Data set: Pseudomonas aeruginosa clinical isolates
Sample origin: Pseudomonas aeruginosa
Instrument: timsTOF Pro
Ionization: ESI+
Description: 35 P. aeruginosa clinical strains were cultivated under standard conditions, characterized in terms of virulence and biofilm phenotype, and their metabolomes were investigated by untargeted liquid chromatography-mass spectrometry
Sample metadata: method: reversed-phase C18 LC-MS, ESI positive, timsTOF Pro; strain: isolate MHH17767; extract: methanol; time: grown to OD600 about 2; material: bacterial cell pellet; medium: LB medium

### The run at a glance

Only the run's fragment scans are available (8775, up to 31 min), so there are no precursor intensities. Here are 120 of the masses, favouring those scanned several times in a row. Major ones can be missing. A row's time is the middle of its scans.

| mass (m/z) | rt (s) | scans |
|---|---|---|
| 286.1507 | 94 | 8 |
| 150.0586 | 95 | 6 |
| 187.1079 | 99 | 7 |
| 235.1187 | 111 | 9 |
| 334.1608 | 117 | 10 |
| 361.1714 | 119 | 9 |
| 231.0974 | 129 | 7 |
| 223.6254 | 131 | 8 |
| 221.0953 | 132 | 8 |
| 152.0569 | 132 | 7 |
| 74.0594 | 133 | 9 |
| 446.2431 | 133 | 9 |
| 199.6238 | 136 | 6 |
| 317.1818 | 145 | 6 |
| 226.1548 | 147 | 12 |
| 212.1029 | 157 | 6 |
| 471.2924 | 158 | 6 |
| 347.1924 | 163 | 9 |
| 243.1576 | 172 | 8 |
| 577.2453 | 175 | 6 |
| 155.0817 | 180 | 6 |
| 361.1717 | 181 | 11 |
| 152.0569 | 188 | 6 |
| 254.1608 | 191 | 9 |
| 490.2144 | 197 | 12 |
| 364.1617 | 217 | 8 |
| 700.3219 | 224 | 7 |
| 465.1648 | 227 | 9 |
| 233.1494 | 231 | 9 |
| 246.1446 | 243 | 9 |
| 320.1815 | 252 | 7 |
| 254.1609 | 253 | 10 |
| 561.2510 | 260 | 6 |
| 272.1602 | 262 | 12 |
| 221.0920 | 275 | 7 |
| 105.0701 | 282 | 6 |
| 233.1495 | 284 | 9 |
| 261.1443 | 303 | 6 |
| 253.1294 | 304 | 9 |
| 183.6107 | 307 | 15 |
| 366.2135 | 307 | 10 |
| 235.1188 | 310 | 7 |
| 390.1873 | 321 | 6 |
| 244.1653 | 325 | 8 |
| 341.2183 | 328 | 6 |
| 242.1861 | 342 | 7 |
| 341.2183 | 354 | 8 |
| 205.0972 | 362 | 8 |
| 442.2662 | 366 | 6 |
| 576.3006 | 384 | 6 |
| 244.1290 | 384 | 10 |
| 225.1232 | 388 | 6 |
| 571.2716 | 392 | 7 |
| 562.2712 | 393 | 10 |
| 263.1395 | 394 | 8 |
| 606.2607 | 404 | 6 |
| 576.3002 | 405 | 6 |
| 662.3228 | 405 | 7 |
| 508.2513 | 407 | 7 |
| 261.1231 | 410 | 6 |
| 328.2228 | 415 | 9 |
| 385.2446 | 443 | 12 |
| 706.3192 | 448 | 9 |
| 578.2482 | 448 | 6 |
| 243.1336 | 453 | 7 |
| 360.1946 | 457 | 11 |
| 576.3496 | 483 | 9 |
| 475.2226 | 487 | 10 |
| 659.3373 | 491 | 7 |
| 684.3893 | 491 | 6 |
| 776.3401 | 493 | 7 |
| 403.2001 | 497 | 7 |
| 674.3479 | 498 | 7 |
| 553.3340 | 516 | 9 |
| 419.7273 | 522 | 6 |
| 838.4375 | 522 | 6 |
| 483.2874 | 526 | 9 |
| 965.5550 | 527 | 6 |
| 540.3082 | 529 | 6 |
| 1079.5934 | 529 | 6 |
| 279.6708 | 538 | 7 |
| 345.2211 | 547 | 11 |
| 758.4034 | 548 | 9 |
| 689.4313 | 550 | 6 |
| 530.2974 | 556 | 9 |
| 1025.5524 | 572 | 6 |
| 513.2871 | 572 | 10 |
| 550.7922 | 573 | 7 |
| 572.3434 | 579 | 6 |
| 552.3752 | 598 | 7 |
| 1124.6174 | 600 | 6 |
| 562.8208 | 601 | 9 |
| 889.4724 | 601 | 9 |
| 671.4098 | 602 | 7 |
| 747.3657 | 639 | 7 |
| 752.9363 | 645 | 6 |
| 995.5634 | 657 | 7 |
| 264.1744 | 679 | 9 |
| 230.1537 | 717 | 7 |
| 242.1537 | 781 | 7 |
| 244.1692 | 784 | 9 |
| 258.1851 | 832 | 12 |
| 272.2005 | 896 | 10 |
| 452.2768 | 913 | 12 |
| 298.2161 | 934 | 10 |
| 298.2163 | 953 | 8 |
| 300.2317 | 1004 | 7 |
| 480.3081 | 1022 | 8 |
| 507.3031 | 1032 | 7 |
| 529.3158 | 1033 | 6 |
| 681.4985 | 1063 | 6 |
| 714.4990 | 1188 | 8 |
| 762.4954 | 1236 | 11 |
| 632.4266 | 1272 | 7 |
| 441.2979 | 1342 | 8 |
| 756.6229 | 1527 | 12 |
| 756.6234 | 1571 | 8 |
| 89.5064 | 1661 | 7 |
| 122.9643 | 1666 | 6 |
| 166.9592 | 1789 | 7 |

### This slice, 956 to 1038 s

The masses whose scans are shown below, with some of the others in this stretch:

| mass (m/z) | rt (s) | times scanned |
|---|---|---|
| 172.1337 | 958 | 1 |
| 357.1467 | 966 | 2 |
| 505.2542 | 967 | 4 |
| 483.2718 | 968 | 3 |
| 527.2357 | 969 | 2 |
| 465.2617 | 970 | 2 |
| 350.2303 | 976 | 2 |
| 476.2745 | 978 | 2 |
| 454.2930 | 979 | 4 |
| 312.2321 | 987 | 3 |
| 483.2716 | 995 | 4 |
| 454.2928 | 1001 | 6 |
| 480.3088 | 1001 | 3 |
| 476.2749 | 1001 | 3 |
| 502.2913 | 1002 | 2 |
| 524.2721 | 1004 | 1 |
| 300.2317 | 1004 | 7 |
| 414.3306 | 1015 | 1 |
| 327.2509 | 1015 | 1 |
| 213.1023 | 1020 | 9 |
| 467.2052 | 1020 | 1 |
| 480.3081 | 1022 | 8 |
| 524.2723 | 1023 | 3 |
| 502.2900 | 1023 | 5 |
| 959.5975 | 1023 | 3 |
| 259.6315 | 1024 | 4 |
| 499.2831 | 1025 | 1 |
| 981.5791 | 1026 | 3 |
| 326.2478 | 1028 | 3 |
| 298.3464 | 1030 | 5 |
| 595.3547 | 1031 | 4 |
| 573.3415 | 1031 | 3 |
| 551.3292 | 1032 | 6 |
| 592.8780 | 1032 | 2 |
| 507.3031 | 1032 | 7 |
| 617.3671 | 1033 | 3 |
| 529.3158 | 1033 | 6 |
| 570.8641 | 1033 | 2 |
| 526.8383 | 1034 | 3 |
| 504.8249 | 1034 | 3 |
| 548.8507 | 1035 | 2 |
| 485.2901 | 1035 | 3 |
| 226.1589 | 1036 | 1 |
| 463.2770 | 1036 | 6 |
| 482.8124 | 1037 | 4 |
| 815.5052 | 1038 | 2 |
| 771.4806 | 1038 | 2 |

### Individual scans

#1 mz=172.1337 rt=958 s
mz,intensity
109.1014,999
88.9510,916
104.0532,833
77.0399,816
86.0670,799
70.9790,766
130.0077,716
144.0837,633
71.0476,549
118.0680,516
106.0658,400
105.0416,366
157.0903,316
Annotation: Best ion formula, uncertain: C9H18NO2+. Some main peaks are unassigned, so the spectrum may be mixed.

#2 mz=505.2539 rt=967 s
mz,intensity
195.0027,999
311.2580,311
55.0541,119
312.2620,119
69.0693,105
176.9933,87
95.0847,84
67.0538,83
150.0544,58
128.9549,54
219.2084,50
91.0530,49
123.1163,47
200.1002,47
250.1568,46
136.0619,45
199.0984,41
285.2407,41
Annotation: Tentatively the lipid LPG 16:1 (C22H43O9P, [M+Na]+). Estimated probability 0.55.
Peak formulas, by exact mass: 55.0541 = C4H7+ | 67.0538 = C5H7+ | 69.0693 = C5H9+ | 95.0847 = C7H11+ | 123.1163 = C9H15+ | 176.9933 = C3H7NaO5P+ | 195.0027 = C3H9NaO6P+ | 311.2580 = C19H35O3+

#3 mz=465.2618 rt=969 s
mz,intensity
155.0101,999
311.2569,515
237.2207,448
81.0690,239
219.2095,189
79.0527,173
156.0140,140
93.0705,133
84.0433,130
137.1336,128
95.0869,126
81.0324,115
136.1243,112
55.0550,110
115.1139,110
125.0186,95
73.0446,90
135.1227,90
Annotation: Best ion formula, uncertain: C22H42O8P+. Estimated probability 0.52.
Peak formulas, by exact mass: 55.0550 = C4H7+ | 81.0690 = C6H9+ | 93.0705 = C7H9+ | 137.1336 = C10H17+ | 155.0101 = C3H8O5P+ | 237.2207 = C16H29O+ | 311.2569 = C19H35O3+

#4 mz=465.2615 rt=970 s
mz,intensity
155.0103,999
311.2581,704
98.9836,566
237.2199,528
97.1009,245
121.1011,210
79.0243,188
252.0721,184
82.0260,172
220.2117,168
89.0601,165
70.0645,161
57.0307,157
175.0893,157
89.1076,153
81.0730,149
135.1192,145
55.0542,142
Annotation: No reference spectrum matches. No confident formula. Low-mass fragments fit 121.1011 C9H13+, 97.1009 C7H13+, 89.1076 C4H13N2+, 89.0601 C4H9O2+, 70.0645 C4H8N+, 55.0542 C4H7+. Commonly read as 89.0601 (polyethylene glycol unit), 70.0645 (proline immonium), though other structures fit.

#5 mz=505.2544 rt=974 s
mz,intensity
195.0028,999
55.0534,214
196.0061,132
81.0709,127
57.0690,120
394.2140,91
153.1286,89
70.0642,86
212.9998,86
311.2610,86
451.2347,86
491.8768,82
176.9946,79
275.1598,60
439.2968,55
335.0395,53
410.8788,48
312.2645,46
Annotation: Tentatively the lipid LPG 16:1 (C22H43O9P, [M+Na]+). Estimated probability 0.51.
Peak formulas, by exact mass: 55.0534 = C4H7+ | 57.0690 = C4H9+ | 81.0709 = C6H9+ | 195.0028 = C3H9NaO6P+

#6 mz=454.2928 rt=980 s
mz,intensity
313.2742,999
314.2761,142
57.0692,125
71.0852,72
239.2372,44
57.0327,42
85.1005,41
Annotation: [M+H]+ of LPE 16:0, C21H44NO7P (rule-based lipid annotation).
Peak formulas, by exact mass: 57.0327 = C3H5O+ | 57.0692 = C4H9+ | 71.0852 = C5H11+ | 85.1005 = C6H13+ | 239.2372 = C16H31O+ | 313.2742 = C19H37O3+

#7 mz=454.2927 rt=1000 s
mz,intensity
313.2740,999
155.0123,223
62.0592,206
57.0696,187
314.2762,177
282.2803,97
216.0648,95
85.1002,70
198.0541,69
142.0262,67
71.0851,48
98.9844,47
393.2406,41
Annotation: lysophosphatidylethanolamine; LPE 16:0; C21H44NO7P; [M+H]+.
Peak formulas, by exact mass: 57.0696 = C4H9+ | 62.0592 = C2H8NO+ | 71.0851 = C5H11+ | 98.9844 = H4O4P+ | 142.0262 = C2H9NO4P+ | 282.2803 = C18H36NO+ | 313.2740 = C19H37O3+ | 393.2406 = C19H38O6P+ loss of C2H7NO

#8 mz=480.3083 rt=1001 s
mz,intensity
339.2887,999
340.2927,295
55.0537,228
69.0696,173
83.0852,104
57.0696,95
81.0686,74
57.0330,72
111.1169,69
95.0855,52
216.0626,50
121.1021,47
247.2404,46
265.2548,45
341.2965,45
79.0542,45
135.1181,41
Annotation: lysophosphatidylethanolamine; LPE 18:1; C23H46NO7P; [M+H]+.
Peak formulas, by exact mass: 55.0537 = C4H7+ | 57.0330 = C3H5O+ | 57.0696 = C4H9+ | 69.0696 = C5H9+ | 79.0542 = C6H7+ | 83.0852 = C6H11+ | 95.0855 = C7H11+ | 111.1169 = C8H15+ | 121.1021 = C9H13+ | 216.0626 = C5H15NO6P+ | 339.2887 = C21H39O3+

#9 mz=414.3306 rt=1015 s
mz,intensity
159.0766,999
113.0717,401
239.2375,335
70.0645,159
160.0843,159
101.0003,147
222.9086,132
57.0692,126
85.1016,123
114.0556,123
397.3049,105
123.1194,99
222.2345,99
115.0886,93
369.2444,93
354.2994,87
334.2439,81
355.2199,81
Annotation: C22H44N3O4+; most likely C22H43N3O4 as [M+H]+. No structure assigned. Estimated probability 0.79.
Peak formulas, by exact mass: 57.0692 = C4H9+ | 70.0645 = C4H8N+ | 85.1016 = C6H13+ | 113.0717 = C5H9N2O+ | 114.0556 = C5H8NO2+ | 159.0766 = C6H11N2O3+ | 239.2375 = C16H31O+ | 354.2994 = C21H40NO3+ loss of CH4N2O | 397.3049 = C22H41N2O4+ loss of NH3

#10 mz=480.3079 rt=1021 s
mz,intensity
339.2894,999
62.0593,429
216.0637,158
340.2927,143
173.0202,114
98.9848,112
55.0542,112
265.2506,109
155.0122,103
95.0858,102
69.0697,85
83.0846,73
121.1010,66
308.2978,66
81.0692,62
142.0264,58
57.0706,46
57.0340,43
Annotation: LPE 18:1, C23H46NO7P, [M+H]+; lysophosphatidylethanolamine by its class-specific fragments.
Peak formulas, by exact mass: 55.0542 = C4H7+ | 57.0340 = C3H5O+ | 57.0706 = C4H9+ | 62.0593 = C2H8NO+ | 69.0697 = C5H9+ | 81.0692 = C6H9+ | 83.0846 = C6H11+ | 95.0858 = C7H11+ | 98.9848 = H4O4P+ | 121.1010 = C9H13+ | 142.0264 = C2H9NO4P+ | 173.0202 = C3H10O6P+ | 216.0637 = C5H15NO6P+ | 339.2894 = C21H39O3+

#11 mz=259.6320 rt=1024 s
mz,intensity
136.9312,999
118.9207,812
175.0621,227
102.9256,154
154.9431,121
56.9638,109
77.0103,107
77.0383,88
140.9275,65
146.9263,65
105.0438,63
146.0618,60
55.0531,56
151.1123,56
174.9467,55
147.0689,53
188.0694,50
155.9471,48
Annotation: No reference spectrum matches. No confident formula.

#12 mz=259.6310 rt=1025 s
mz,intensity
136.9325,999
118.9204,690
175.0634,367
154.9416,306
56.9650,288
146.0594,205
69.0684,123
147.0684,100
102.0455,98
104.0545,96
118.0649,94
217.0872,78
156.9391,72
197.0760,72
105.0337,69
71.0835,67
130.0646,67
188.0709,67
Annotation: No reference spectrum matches. No confident formula.

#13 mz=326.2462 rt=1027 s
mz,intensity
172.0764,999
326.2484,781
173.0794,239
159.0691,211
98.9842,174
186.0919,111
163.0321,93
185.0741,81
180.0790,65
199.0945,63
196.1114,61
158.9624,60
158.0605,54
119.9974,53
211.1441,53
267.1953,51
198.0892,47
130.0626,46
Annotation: C22H32NO+; most likely C22H31NO as [M+H]+. No structure assigned. A better scan would help confirm this. Estimated probability 0.79.
Chance of each structure for C22H31NO [M+H]+: 0.06 2-[(Z)-dodec-7-enyl]-1-methylquinolin-4-one, CCCCC=CCCCCCCc1cc(=O)c2ccccc2n1C | 0.04 2-[(Z)-dodec-5-enyl]-1-methylquinolin-4-one, CCCCCCC=CCCCCc1cc(=O)c2ccccc2n1C | 0.90 not listed
Peak formulas, by exact mass: 158.0605 = C10H8NO+ | 172.0764 = C11H10NO+ | 186.0919 = C12H12NO+ | 196.1114 = C14H14N+ | 326.2484 = C22H32NO+ (precursor)

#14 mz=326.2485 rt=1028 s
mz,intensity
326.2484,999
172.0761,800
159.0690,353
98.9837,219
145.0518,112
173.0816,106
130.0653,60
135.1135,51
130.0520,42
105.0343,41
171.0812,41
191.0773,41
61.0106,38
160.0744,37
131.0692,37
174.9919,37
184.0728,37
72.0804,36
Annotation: C22H32NO+; most likely C22H31NO as [M+H]+. No structure assigned. A better scan would help confirm this. Estimated probability 0.80.
Chance of each structure for C22H31NO [M+H]+: 0.06 2-[(Z)-dodec-7-enyl]-1-methylquinolin-4-one, CCCCC=CCCCCCCc1cc(=O)c2ccccc2n1C | 0.04 2-[(Z)-dodec-5-enyl]-1-methylquinolin-4-one, CCCCCCC=CCCCCc1cc(=O)c2ccccc2n1C | 0.90 not listed
Peak formulas, by exact mass: 72.0804 = C4H10N+ | 105.0343 = C7H5O+ | 130.0653 = C9H8N+ | 145.0518 = C9H7NO+• | 159.0690 = C10H9NO+• | 171.0812 = C12H11O+ | 172.0761 = C11H10NO+ | 326.2484 = C22H32NO+ (precursor)

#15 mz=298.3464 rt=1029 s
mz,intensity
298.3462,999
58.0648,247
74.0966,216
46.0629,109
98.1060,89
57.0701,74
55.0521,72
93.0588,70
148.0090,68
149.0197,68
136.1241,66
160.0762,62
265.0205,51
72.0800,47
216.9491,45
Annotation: The ion is C20H44N+.

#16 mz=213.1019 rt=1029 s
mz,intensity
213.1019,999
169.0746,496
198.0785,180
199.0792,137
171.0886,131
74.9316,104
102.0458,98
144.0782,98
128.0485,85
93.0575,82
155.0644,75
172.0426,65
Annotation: The ion is C13H13N2O+.

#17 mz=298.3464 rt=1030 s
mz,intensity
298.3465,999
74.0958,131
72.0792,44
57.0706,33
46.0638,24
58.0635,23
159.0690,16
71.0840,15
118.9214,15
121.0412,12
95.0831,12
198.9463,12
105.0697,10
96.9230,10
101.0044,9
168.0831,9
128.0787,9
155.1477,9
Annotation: The ion is C20H44N+. A better scan would help confirm this. Estimated probability 0.98.
Peak formulas, by exact mass: 57.0706 = C4H9+ | 74.0958 = C4H12N+ | 298.3465 = C20H44N+ (precursor)

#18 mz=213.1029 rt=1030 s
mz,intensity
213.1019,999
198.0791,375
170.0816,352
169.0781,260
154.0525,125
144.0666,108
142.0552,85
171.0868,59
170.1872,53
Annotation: The ion is C13H13N2O+. A better scan would help confirm this.

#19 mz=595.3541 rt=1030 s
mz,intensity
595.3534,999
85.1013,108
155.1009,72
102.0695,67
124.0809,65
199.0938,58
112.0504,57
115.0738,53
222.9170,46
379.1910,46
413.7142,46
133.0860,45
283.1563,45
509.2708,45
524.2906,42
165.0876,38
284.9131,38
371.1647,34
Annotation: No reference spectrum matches. No confident formula. Low-mass fragments fit 112.0504 C4H6N3O+, 85.1013 C6H13+.

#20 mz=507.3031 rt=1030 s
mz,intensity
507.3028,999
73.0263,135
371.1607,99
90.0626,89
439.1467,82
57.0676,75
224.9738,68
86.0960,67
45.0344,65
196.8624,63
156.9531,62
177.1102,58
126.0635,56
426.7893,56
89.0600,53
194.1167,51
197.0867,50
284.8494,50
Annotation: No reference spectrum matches. No confident formula. Low-mass fragments fit 89.0600 C4H9O2+, 86.0960 C5H12N+, 45.0344 C2H5O+. Commonly read as 89.0600 (polyethylene glycol unit), 86.0960 (leucine or isoleucine immonium), though other structures fit.

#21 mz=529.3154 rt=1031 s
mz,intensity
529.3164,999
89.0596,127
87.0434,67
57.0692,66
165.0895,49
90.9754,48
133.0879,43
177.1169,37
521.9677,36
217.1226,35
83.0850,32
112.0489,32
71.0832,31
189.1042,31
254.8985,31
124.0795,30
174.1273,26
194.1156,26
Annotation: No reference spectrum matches. No confident formula. Low-mass fragments fit 174.1273 C12H16N+, 89.0596 C4H9O2+, 87.0434 C4H7O2+, 83.0850 C6H11+, 57.0692 C4H9+. Commonly read as 89.0596 (polyethylene glycol unit), though other structures fit.

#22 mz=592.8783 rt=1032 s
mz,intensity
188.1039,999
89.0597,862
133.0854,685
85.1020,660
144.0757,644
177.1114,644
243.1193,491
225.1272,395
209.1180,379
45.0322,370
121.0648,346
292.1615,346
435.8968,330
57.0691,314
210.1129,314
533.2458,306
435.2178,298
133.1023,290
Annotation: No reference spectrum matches. No confident formula. Low-mass fragments fit 89.0597 C4H9O2+, 85.1020 C6H13+, 57.0691 C4H9+. Commonly read as 89.0597 (polyethylene glycol unit), though other structures fit.

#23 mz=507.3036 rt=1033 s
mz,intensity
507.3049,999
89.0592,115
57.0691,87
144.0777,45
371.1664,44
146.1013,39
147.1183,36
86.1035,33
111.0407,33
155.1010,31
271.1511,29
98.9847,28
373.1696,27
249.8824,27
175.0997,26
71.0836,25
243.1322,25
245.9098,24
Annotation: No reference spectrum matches. No confident formula. Low-mass fragments fit 89.0592 C4H9O2+, 57.0691 C4H9+. Commonly read as 89.0592 (polyethylene glycol unit), though other structures fit.

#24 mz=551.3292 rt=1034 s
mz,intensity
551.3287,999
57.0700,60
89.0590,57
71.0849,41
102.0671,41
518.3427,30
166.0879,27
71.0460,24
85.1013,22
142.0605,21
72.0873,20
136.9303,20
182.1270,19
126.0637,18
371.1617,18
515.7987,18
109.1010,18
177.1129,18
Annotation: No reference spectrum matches. No confident formula. Low-mass fragments fit 142.0605 C5H8N3O2+, 109.1010 C8H13+, 89.0590 C4H9O2+, 85.1013 C6H13+, 71.0849 C5H11+, 57.0700 C4H9+. Commonly read as 89.0590 (polyethylene glycol unit), though other structures fit.

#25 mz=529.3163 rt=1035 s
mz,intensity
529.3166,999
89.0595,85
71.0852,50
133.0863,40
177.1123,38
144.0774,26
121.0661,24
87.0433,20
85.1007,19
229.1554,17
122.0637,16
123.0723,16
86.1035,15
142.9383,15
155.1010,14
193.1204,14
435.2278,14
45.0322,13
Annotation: Best ion formula, uncertain: C31H45O7+.

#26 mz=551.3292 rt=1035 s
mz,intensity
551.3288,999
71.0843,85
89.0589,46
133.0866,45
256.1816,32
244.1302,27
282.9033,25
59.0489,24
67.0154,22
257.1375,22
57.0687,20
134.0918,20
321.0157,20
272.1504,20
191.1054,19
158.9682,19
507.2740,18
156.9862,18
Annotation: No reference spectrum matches. No confident formula. Low-mass fragments fit 133.0866 C6H13O3+, 89.0589 C4H9O2+, 59.0489 C3H7O+. Commonly read as 133.0866 (polyethylene glycol unit), 89.0589 (polyethylene glycol unit), though other structures fit.

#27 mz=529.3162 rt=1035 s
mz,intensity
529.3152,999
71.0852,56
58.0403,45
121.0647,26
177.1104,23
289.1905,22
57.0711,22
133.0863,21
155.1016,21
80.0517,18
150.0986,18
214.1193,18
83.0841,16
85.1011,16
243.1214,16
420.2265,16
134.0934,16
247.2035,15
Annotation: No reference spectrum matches. No confident formula. Low-mass fragments fit 133.0863 C6H13O3+, 85.1011 C6H13+, 71.0852 C5H11+. Commonly read as 133.0863 (polyethylene glycol unit), though other structures fit.

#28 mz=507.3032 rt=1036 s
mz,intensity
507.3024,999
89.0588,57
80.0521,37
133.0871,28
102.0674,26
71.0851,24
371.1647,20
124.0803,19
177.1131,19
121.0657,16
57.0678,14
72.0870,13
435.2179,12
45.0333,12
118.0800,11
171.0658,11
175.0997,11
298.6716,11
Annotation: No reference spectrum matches. No confident formula. Low-mass fragments fit 121.0657 C8H9O+, 71.0851 C5H11+, 45.0333 C2H5O+.

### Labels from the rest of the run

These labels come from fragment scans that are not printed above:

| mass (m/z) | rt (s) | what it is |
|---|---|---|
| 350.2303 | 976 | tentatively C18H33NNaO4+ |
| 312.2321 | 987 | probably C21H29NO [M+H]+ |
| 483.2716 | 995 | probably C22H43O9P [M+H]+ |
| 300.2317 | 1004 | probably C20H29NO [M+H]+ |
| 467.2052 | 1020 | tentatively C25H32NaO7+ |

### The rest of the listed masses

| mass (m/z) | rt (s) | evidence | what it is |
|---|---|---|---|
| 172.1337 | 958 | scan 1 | tentatively C9H18NO2+ (the spectrum may be mixed) |
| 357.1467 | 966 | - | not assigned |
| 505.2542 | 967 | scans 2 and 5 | tentatively LPG 16:1, C22H43O9P [M+Na]+ |
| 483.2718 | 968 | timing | probably [M+H]+ of the molecule that gives 505.2542 (tentatively LPG 16:1) |
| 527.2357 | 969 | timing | probably [M+2Na-H]+ of the molecule that gives 505.2542 (tentatively LPG 16:1) |
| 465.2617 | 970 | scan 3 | tentatively C22H42O8P+ |
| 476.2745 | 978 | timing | probably [M+Na]+ of the molecule that gives 454.2930 (LPE 16:0) |
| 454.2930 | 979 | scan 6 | LPE 16:0, C21H44NO7P [M+H]+ |
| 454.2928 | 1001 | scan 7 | LPE 16:0, C21H44NO7P [M+H]+ |
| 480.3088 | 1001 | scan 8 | LPE 18:1, C23H46NO7P [M+H]+ |
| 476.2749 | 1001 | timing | probably [M+Na]+ of the molecule that gives 454.2928 (LPE 16:0) |
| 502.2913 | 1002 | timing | probably [M+Na]+ of the molecule that gives 480.3088 (LPE 18:1) |
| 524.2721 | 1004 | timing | probably [M+2Na-H]+ of the molecule that gives 480.3088 (LPE 18:1) |
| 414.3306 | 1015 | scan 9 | probably C22H43N3O4 [M+H]+ |
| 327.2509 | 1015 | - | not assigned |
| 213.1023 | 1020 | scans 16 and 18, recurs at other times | probably C13H13N2O+ (perhaps background, or a peak's tail) |
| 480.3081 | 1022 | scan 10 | LPE 18:1, C23H46NO7P [M+H]+ |
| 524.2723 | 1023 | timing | probably [M+2Na-H]+ of the molecule that gives 480.3081 (LPE 18:1) |
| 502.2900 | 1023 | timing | probably [M+Na]+ of the molecule that gives 480.3081 (LPE 18:1) |
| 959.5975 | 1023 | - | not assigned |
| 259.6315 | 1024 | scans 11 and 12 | not assigned |
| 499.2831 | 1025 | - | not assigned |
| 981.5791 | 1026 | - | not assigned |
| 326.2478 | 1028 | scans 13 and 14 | probably C22H31NO [M+H]+ |
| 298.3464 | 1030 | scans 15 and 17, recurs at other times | probably C20H44N+ (perhaps background, or a peak's tail) |
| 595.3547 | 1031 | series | likely a PEG-type polymer or detergent, in a series 44.026 Da apart in neutral mass |
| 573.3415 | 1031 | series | likely a PEG-type polymer or detergent, in a series 44.026 Da apart in neutral mass |
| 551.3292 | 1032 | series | likely a PEG-type polymer or detergent, in a series 44.026 Da apart in neutral mass |
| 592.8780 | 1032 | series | likely a PEG-type polymer or detergent, in a series 44.026 Da apart in neutral mass |
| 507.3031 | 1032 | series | likely a PEG-type polymer or detergent, in a series 44.026 Da apart in neutral mass |
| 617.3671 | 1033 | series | likely a PEG-type polymer or detergent, in a series 44.026 Da apart in neutral mass |
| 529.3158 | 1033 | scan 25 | tentatively C31H45O7+, in a PEG-type series, so probably a contaminant |
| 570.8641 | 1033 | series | likely a PEG-type polymer or detergent, in a series 44.026 Da apart in neutral mass |
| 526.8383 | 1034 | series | likely a PEG-type polymer or detergent, in a series 44.026 Da apart in neutral mass |
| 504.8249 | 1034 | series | likely a PEG-type polymer or detergent, in a series 44.026 Da apart in neutral mass |
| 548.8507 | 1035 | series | likely a PEG-type polymer or detergent, in a series 44.026 Da apart in neutral mass |
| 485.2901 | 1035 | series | likely a PEG-type polymer or detergent, in a series 44.026 Da apart in neutral mass |
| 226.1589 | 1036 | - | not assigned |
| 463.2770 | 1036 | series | likely a PEG-type polymer or detergent, in a series 44.026 Da apart in neutral mass |
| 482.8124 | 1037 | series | likely a PEG-type polymer or detergent, in a series 44.026 Da apart in neutral mass |
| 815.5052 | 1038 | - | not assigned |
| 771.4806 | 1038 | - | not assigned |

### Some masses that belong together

- At 967 s, 3 masses probably come from one molecule, tentatively LPG 16:1 (C22H43O9P): 505.2542 [M+Na]+, 483.2718 [M+H]+ and 527.2357 [M+2Na-H]+.
- At 979 s, 2 masses probably come from one molecule, LPE 16:0 (C21H44NO7P): 454.2930 [M+H]+ and 476.2745 [M+Na]+.
- At 1001 s, 2 masses probably come from one molecule, LPE 16:0 (C21H44NO7P): 454.2928 [M+H]+ and 476.2749 [M+Na]+.
- At 1001 s, 3 masses probably come from one molecule, LPE 18:1 (C23H46NO7P): 480.3088 [M+H]+, 502.2913 [M+Na]+ and 524.2721 [M+2Na-H]+.
- At 1022 s, 3 masses probably come from one molecule, LPE 18:1 (C23H46NO7P): 480.3081 [M+H]+, 502.2900 [M+Na]+ and 524.2723 [M+2Na-H]+.